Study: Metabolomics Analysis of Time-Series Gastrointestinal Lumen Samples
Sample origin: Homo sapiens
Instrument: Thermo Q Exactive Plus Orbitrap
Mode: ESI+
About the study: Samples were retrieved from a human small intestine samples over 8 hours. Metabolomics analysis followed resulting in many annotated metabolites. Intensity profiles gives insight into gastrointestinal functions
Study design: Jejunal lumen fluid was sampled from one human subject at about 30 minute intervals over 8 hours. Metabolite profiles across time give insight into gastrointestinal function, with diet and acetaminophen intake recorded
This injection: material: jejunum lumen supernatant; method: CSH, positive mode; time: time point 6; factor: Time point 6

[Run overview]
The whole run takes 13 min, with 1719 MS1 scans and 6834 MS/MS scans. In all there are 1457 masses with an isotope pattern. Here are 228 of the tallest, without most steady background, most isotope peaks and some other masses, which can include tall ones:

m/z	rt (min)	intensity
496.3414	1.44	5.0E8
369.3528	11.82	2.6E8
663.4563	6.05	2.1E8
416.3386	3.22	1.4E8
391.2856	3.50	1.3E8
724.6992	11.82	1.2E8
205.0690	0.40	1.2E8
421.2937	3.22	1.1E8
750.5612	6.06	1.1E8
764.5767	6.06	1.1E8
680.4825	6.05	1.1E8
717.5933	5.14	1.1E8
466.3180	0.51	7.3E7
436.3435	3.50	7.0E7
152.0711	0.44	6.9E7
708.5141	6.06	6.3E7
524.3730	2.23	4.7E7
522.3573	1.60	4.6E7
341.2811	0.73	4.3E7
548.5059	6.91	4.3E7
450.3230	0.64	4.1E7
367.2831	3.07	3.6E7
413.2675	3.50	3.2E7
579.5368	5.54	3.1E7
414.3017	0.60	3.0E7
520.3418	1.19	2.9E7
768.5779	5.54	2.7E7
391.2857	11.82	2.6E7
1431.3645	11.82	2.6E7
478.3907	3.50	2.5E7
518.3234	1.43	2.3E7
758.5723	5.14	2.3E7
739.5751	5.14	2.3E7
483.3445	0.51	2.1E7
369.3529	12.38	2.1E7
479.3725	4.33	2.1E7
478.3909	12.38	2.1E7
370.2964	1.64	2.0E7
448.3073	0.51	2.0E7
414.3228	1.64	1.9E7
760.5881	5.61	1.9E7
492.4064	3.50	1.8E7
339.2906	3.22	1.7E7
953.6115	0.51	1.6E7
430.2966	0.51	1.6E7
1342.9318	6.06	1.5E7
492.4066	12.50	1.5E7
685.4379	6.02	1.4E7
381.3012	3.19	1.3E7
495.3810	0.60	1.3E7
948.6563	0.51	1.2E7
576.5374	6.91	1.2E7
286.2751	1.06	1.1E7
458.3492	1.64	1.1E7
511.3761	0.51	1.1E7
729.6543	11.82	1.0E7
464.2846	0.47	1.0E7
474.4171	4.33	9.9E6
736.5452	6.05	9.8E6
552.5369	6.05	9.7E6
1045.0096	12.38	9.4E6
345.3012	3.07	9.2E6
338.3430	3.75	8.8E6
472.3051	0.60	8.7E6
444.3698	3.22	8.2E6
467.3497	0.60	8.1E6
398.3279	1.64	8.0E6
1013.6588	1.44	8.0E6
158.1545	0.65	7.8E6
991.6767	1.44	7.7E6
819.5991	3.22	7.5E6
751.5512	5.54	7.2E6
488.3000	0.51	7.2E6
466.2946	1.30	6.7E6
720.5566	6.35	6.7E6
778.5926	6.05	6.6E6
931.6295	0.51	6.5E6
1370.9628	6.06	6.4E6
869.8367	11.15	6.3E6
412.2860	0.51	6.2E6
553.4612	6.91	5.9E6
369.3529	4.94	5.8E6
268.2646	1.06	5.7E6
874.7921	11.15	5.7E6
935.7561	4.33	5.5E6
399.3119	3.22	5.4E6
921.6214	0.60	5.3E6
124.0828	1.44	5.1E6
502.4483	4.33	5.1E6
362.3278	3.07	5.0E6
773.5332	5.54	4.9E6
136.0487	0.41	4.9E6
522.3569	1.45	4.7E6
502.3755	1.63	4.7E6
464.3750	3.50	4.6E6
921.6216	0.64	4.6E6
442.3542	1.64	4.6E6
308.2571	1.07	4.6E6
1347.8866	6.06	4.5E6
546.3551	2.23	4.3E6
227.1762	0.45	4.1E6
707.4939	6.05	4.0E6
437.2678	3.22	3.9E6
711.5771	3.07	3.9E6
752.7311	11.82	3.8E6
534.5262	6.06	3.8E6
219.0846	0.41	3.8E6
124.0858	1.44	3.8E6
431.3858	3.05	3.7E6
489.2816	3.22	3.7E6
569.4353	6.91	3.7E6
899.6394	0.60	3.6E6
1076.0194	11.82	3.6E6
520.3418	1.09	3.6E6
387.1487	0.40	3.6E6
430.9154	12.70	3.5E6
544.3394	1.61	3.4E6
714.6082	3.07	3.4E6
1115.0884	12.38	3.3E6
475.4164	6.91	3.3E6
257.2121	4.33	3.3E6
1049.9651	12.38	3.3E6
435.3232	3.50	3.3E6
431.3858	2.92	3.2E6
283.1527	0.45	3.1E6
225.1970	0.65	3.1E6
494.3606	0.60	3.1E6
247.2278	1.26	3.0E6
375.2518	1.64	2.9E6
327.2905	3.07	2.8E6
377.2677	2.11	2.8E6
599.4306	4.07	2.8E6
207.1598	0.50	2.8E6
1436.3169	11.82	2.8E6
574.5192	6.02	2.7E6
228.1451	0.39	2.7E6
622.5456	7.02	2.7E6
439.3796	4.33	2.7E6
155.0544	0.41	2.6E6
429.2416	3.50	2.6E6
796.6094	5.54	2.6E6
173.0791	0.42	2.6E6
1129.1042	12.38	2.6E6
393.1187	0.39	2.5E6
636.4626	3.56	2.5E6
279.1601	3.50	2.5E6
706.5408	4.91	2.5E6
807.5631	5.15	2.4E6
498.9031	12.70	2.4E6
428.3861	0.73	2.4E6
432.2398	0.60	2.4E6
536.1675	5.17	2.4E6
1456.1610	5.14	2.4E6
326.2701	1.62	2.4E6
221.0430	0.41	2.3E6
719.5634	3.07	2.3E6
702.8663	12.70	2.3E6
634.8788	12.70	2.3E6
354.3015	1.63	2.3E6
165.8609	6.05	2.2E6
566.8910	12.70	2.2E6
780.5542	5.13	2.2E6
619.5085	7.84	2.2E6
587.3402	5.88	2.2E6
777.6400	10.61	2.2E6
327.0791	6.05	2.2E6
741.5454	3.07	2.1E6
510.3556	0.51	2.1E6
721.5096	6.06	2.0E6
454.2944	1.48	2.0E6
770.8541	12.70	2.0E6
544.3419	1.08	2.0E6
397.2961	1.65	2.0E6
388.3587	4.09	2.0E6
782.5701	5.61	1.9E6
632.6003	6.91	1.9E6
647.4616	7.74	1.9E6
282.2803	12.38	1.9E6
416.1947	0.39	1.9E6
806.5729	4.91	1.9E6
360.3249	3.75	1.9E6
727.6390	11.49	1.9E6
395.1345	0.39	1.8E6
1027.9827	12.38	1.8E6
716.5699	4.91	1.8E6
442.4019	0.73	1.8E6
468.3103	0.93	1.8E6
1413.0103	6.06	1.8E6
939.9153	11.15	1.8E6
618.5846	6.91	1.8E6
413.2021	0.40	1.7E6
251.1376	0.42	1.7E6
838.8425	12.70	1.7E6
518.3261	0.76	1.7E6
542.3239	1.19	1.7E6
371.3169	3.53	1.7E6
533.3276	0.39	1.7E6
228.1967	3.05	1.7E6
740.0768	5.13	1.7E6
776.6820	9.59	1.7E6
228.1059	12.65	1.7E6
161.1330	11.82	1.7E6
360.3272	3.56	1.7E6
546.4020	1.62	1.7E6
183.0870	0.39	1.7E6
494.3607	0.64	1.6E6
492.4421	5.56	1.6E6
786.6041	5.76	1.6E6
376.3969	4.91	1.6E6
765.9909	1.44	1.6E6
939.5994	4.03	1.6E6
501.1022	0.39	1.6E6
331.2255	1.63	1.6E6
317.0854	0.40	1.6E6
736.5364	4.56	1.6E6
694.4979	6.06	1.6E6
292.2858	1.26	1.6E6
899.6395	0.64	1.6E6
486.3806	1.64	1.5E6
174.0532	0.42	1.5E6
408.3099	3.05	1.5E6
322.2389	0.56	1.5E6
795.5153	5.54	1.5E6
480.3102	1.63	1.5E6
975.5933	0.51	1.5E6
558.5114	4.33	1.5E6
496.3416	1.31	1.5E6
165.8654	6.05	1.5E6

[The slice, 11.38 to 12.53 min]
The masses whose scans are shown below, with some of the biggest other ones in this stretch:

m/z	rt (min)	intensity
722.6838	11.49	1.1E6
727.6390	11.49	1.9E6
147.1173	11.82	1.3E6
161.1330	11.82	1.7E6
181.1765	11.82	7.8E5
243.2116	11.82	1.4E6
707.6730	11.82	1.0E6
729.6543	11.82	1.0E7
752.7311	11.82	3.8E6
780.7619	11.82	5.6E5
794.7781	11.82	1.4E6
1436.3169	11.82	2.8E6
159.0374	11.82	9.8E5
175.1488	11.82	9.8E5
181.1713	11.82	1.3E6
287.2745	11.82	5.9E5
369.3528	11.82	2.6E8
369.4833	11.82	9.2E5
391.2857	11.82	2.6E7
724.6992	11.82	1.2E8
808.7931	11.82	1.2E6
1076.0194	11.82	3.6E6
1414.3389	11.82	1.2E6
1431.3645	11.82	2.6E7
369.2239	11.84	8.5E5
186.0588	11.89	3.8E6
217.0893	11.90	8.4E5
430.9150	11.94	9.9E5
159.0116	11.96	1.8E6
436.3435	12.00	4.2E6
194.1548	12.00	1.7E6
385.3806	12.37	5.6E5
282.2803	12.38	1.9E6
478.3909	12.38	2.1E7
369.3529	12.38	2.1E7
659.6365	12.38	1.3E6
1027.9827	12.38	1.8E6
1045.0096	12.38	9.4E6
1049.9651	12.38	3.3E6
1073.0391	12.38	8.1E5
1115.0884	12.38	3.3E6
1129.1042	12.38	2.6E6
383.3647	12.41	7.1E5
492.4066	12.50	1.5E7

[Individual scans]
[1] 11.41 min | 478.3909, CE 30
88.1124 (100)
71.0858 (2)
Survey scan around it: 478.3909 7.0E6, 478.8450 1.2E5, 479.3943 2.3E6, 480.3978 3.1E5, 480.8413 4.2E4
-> Best ion formula, uncertain: C29H52NO4+. Confidence 0.81.
Annotated peaks: m/z 88.1124 C5H14N+

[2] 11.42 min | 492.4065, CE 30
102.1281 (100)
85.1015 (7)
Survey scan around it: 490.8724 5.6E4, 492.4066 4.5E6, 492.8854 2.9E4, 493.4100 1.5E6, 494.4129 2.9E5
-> Best ion formula, uncertain: C30H54NO4+. Confidence 0.81.
Annotated peaks: m/z 85.1015 C6H13+

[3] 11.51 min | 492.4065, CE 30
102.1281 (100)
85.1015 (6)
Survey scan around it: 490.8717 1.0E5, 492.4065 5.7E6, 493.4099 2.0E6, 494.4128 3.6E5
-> Best ion formula, uncertain: C30H54NO4+. Confidence 0.64.
Annotated peaks: m/z 85.1015 C6H13+; m/z 102.1281 C6H16N+

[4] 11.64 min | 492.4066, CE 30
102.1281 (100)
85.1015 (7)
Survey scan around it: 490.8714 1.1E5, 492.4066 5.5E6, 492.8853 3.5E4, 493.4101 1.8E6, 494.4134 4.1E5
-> Best ion formula, uncertain: C30H54NO4+. Confidence 0.69.
Annotated peaks: m/z 85.1015 C6H13+; m/z 102.1281 C6H16N+

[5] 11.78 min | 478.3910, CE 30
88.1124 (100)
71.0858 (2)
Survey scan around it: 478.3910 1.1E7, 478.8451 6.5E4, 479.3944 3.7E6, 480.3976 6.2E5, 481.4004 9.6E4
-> Best ion formula, uncertain: C29H52NO4+. Confidence 0.81.
Annotated peaks: m/z 88.1124 C5H14N+

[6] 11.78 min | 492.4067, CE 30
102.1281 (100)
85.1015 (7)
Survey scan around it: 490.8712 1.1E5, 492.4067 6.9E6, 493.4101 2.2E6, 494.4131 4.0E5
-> Best ion formula, uncertain: C30H54NO4+. Confidence 0.69.
Annotated peaks: m/z 85.1015 C6H13+; m/z 102.1281 C6H16N+

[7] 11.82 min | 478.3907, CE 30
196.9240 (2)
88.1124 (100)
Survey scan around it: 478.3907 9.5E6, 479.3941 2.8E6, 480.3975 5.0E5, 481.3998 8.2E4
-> Best ion formula, uncertain: C29H52NO4+. Confidence 0.89. Class: Steroids and steroid derivatives. This scan alone may not settle the call.
Annotated peaks: m/z 88.1124 C5H14N+

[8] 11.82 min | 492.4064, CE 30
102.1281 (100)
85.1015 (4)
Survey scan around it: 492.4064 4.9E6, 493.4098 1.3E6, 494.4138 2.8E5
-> Tentatively CCCCCCNC(=O)CCC(C)C1CCC2C3C(O)CC4CC(O)CCC4(C)C3CC(O)C12C (C30H53NO4, [M+H]+). Confidence 0.51.
Annotated peaks: m/z 102.1281 C6H16N+
Chance of each structure for C30H53NO4 [M+H]+: CCCCCCNC(=O)CCC(C)C1CCC2C3C(O)CC4CC(O)CCC4(C)C3CC(O)C12C: 0.51; CCCCCCNC(=O)CCC(C)C1CCC2C3C(O)C(O)C4CC(O)CCC4(C)C3CCC12C (in silico): 0.04; other: 0.45

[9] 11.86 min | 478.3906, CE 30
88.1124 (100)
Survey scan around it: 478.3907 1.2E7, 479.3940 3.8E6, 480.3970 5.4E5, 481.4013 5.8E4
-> Composition C29H52NO4+; not identified further. Confidence 0.91. Class: Steroids and steroid derivatives. This scan alone may not settle the call.
Annotated peaks: m/z 88.1124 C5H14N+

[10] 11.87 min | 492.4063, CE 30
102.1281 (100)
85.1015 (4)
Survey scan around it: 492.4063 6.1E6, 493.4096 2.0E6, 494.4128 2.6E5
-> Tentatively CCCCCCNC(=O)CCC(C)C1CCC2C3C(O)CC4CC(O)CCC4(C)C3CC(O)C12C (C30H53NO4, [M+H]+). Confidence 0.51.
Annotated peaks: m/z 102.1281 C6H16N+
Chance of each structure for C30H53NO4 [M+H]+: CCCCCCNC(=O)CCC(C)C1CCC2C3C(O)CC4CC(O)CCC4(C)C3CC(O)C12C: 0.51; CCCCCCNC(=O)CCC(C)C1CCC2C3C(O)C(O)C4CC(O)CCC4(C)C3CCC12C (in silico): 0.04; other: 0.45

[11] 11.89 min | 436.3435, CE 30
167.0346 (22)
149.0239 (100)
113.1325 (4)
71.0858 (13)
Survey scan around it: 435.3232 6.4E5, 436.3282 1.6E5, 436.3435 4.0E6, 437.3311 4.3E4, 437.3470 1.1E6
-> Likely formula C26H42O4 ([M+NH4]+, ion C26H46NO4+). Confidence 0.93. Class: Benzene and substituted derivatives.
Annotated peaks: m/z 71.0858 C5H11+; m/z 149.0239 C8H5O3+; m/z 167.0346 C8H7O4+
Chance of each structure for C26H42O4 [M+NH4]+: Dinonyl phthalate, CCCCCCCCCOC(=O)c1ccccc1C(=O)OCCCCCCCCC: 0.11; Octyl decyl phthalate, CCCCCCCCCCOC(=O)c1ccccc1C(=O)OCCCCCCCC: 0.05; 1-O-heptyl 2-O-undecyl benzene-1,2-dicarboxylate, CCCCCCCCCCCOC(=O)c1ccccc1C(=O)OCCCCCCC: 0.04; bis(2-ethylheptyl) benzene-1,2-dicarboxylate, CCCCCC(CC)COC(=O)c1ccccc1C(=O)OCC(CC)CCCCC: 0.03; other: 0.77

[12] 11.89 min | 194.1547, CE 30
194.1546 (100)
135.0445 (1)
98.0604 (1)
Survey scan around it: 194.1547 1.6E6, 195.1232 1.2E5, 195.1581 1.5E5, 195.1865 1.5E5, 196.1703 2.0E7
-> Best ion formula, uncertain: C12H20NO+.

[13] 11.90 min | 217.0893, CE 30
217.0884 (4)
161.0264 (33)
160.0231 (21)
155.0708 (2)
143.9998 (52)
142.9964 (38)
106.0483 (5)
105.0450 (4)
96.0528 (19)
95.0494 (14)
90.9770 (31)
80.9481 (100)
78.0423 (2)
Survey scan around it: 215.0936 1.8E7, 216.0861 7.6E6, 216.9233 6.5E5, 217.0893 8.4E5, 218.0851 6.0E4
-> Neutral losses: C4H8 to 161.0264. By mass alone: 95.0494 C6H7O+. No formula scored well. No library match.

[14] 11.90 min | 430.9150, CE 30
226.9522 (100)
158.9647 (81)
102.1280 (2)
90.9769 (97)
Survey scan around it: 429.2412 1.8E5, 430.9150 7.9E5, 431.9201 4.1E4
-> Reads as salt cluster ion. Confidence 0.80.

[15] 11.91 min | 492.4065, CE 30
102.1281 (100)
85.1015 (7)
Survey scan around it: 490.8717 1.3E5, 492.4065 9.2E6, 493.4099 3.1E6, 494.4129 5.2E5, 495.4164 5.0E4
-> Best ion formula, uncertain: C30H54NO4+. Confidence 0.69.
Annotated peaks: m/z 85.1015 C6H13+; m/z 102.1281 C6H16N+

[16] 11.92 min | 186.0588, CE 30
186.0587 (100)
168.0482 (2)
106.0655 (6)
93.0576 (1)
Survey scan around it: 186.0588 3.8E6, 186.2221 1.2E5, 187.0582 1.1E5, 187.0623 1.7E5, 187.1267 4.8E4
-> Best ion formula, uncertain: C8H12NO2S+. This spectrum alone may not be enough to confirm it. Confidence 0.79.
Annotated peaks: m/z 93.0576 C6H7N+•; m/z 106.0655 C7H8N+ (loss of CH4O2S); m/z 168.0482 C8H10NOS+ (loss of H2O); m/z 186.0587 C8H12NO2S+ precursor

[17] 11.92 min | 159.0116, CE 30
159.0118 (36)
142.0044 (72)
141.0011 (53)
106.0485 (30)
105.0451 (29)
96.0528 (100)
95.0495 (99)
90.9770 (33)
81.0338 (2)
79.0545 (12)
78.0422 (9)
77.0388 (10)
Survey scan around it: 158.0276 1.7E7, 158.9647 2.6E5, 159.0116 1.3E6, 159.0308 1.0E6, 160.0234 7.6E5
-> Composition C6H7O3S+; not identified further. Much of the strong signal is not assigned to this ion. The spectrum may be mixed.

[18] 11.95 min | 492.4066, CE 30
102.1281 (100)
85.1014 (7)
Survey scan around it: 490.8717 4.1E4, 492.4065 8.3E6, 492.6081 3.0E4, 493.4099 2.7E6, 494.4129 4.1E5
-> Best ion formula, uncertain: C30H54NO4+. Confidence 0.69.
Annotated peaks: m/z 85.1014 C6H13+; m/z 102.1281 C6H16N+

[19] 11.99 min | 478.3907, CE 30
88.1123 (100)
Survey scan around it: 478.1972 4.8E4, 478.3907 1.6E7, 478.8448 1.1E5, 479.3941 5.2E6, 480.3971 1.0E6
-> Composition C29H52NO4+; not identified further. Confidence 0.91. Class: Steroids and steroid derivatives. This scan alone may not settle the call.
Annotated peaks: m/z 88.1123 C5H14N+

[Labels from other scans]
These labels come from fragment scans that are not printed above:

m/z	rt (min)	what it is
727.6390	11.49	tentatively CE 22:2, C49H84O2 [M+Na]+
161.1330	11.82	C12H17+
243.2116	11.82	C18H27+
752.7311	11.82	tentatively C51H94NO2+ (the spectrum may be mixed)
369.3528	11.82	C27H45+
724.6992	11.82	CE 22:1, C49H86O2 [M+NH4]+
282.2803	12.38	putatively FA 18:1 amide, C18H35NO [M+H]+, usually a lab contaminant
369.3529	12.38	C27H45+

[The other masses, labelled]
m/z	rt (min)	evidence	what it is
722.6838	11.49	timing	probably [M+NH4]+ of the molecule that gives 727.6390 (tentatively CE 22:2)
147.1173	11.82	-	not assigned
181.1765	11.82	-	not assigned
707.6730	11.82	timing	probably [M+H]+ of the molecule that gives 724.6992 (CE 22:1)
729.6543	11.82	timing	probably [M+Na]+ of the molecule that gives 724.6992 (CE 22:1)
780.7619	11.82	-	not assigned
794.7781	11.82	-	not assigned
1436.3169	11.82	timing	probably [2M+Na]+ of the molecule that gives 724.6992 (CE 22:1)
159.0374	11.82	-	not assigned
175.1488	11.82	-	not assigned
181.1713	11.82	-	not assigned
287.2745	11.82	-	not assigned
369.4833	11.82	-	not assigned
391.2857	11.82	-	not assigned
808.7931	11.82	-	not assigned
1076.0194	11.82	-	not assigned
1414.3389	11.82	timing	probably [2M+H]+ of the molecule that gives 724.6992 (CE 22:1)
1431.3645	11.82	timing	probably [2M+NH4]+ of the molecule that gives 724.6992 (CE 22:1)
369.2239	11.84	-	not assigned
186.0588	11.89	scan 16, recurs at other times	tentatively C8H12NO2S+ (perhaps background, or a peak's tail)
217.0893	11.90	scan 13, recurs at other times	not assigned (perhaps background, or a peak's tail)
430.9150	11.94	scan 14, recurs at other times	probably a salt cluster ion (perhaps background, or a peak's tail)
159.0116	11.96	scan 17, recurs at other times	probably C6H7O3S+ (the spectrum may be mixed) (perhaps background, or a peak's tail)
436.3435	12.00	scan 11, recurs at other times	probably C26H42O4 [M+NH4]+ (perhaps background, or a peak's tail)
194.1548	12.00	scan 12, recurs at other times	tentatively C12H20NO+ (perhaps background, or a peak's tail)
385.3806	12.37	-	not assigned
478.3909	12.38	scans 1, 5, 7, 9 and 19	tentatively C29H52NO4+
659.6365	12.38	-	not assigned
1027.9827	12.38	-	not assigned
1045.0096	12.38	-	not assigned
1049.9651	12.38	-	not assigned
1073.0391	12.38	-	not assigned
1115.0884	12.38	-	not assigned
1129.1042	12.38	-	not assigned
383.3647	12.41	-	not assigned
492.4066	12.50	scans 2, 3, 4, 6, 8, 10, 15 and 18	tentatively CCCCCCNC(=O)CCC(C)C1CCC2C3C(O)CC4CC(O)CCC4(C)C3CC(O)C12C, C30H53NO4 [M+H]+

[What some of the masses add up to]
- At 11.49 min, 2 masses probably come from one molecule, tentatively CE 22:2 (C49H84O2): 727.6390 [M+Na]+ and 722.6838 [M+NH4]+.
- At 11.82 min, 6 masses probably come from one molecule, CE 22:1 (C49H86O2): 724.6992 [M+NH4]+, 707.6730 [M+H]+, 729.6543 [M+Na]+, 1414.3389 [2M+H]+, 1436.3169 [2M+Na]+ and 1431.3645 [2M+NH4]+.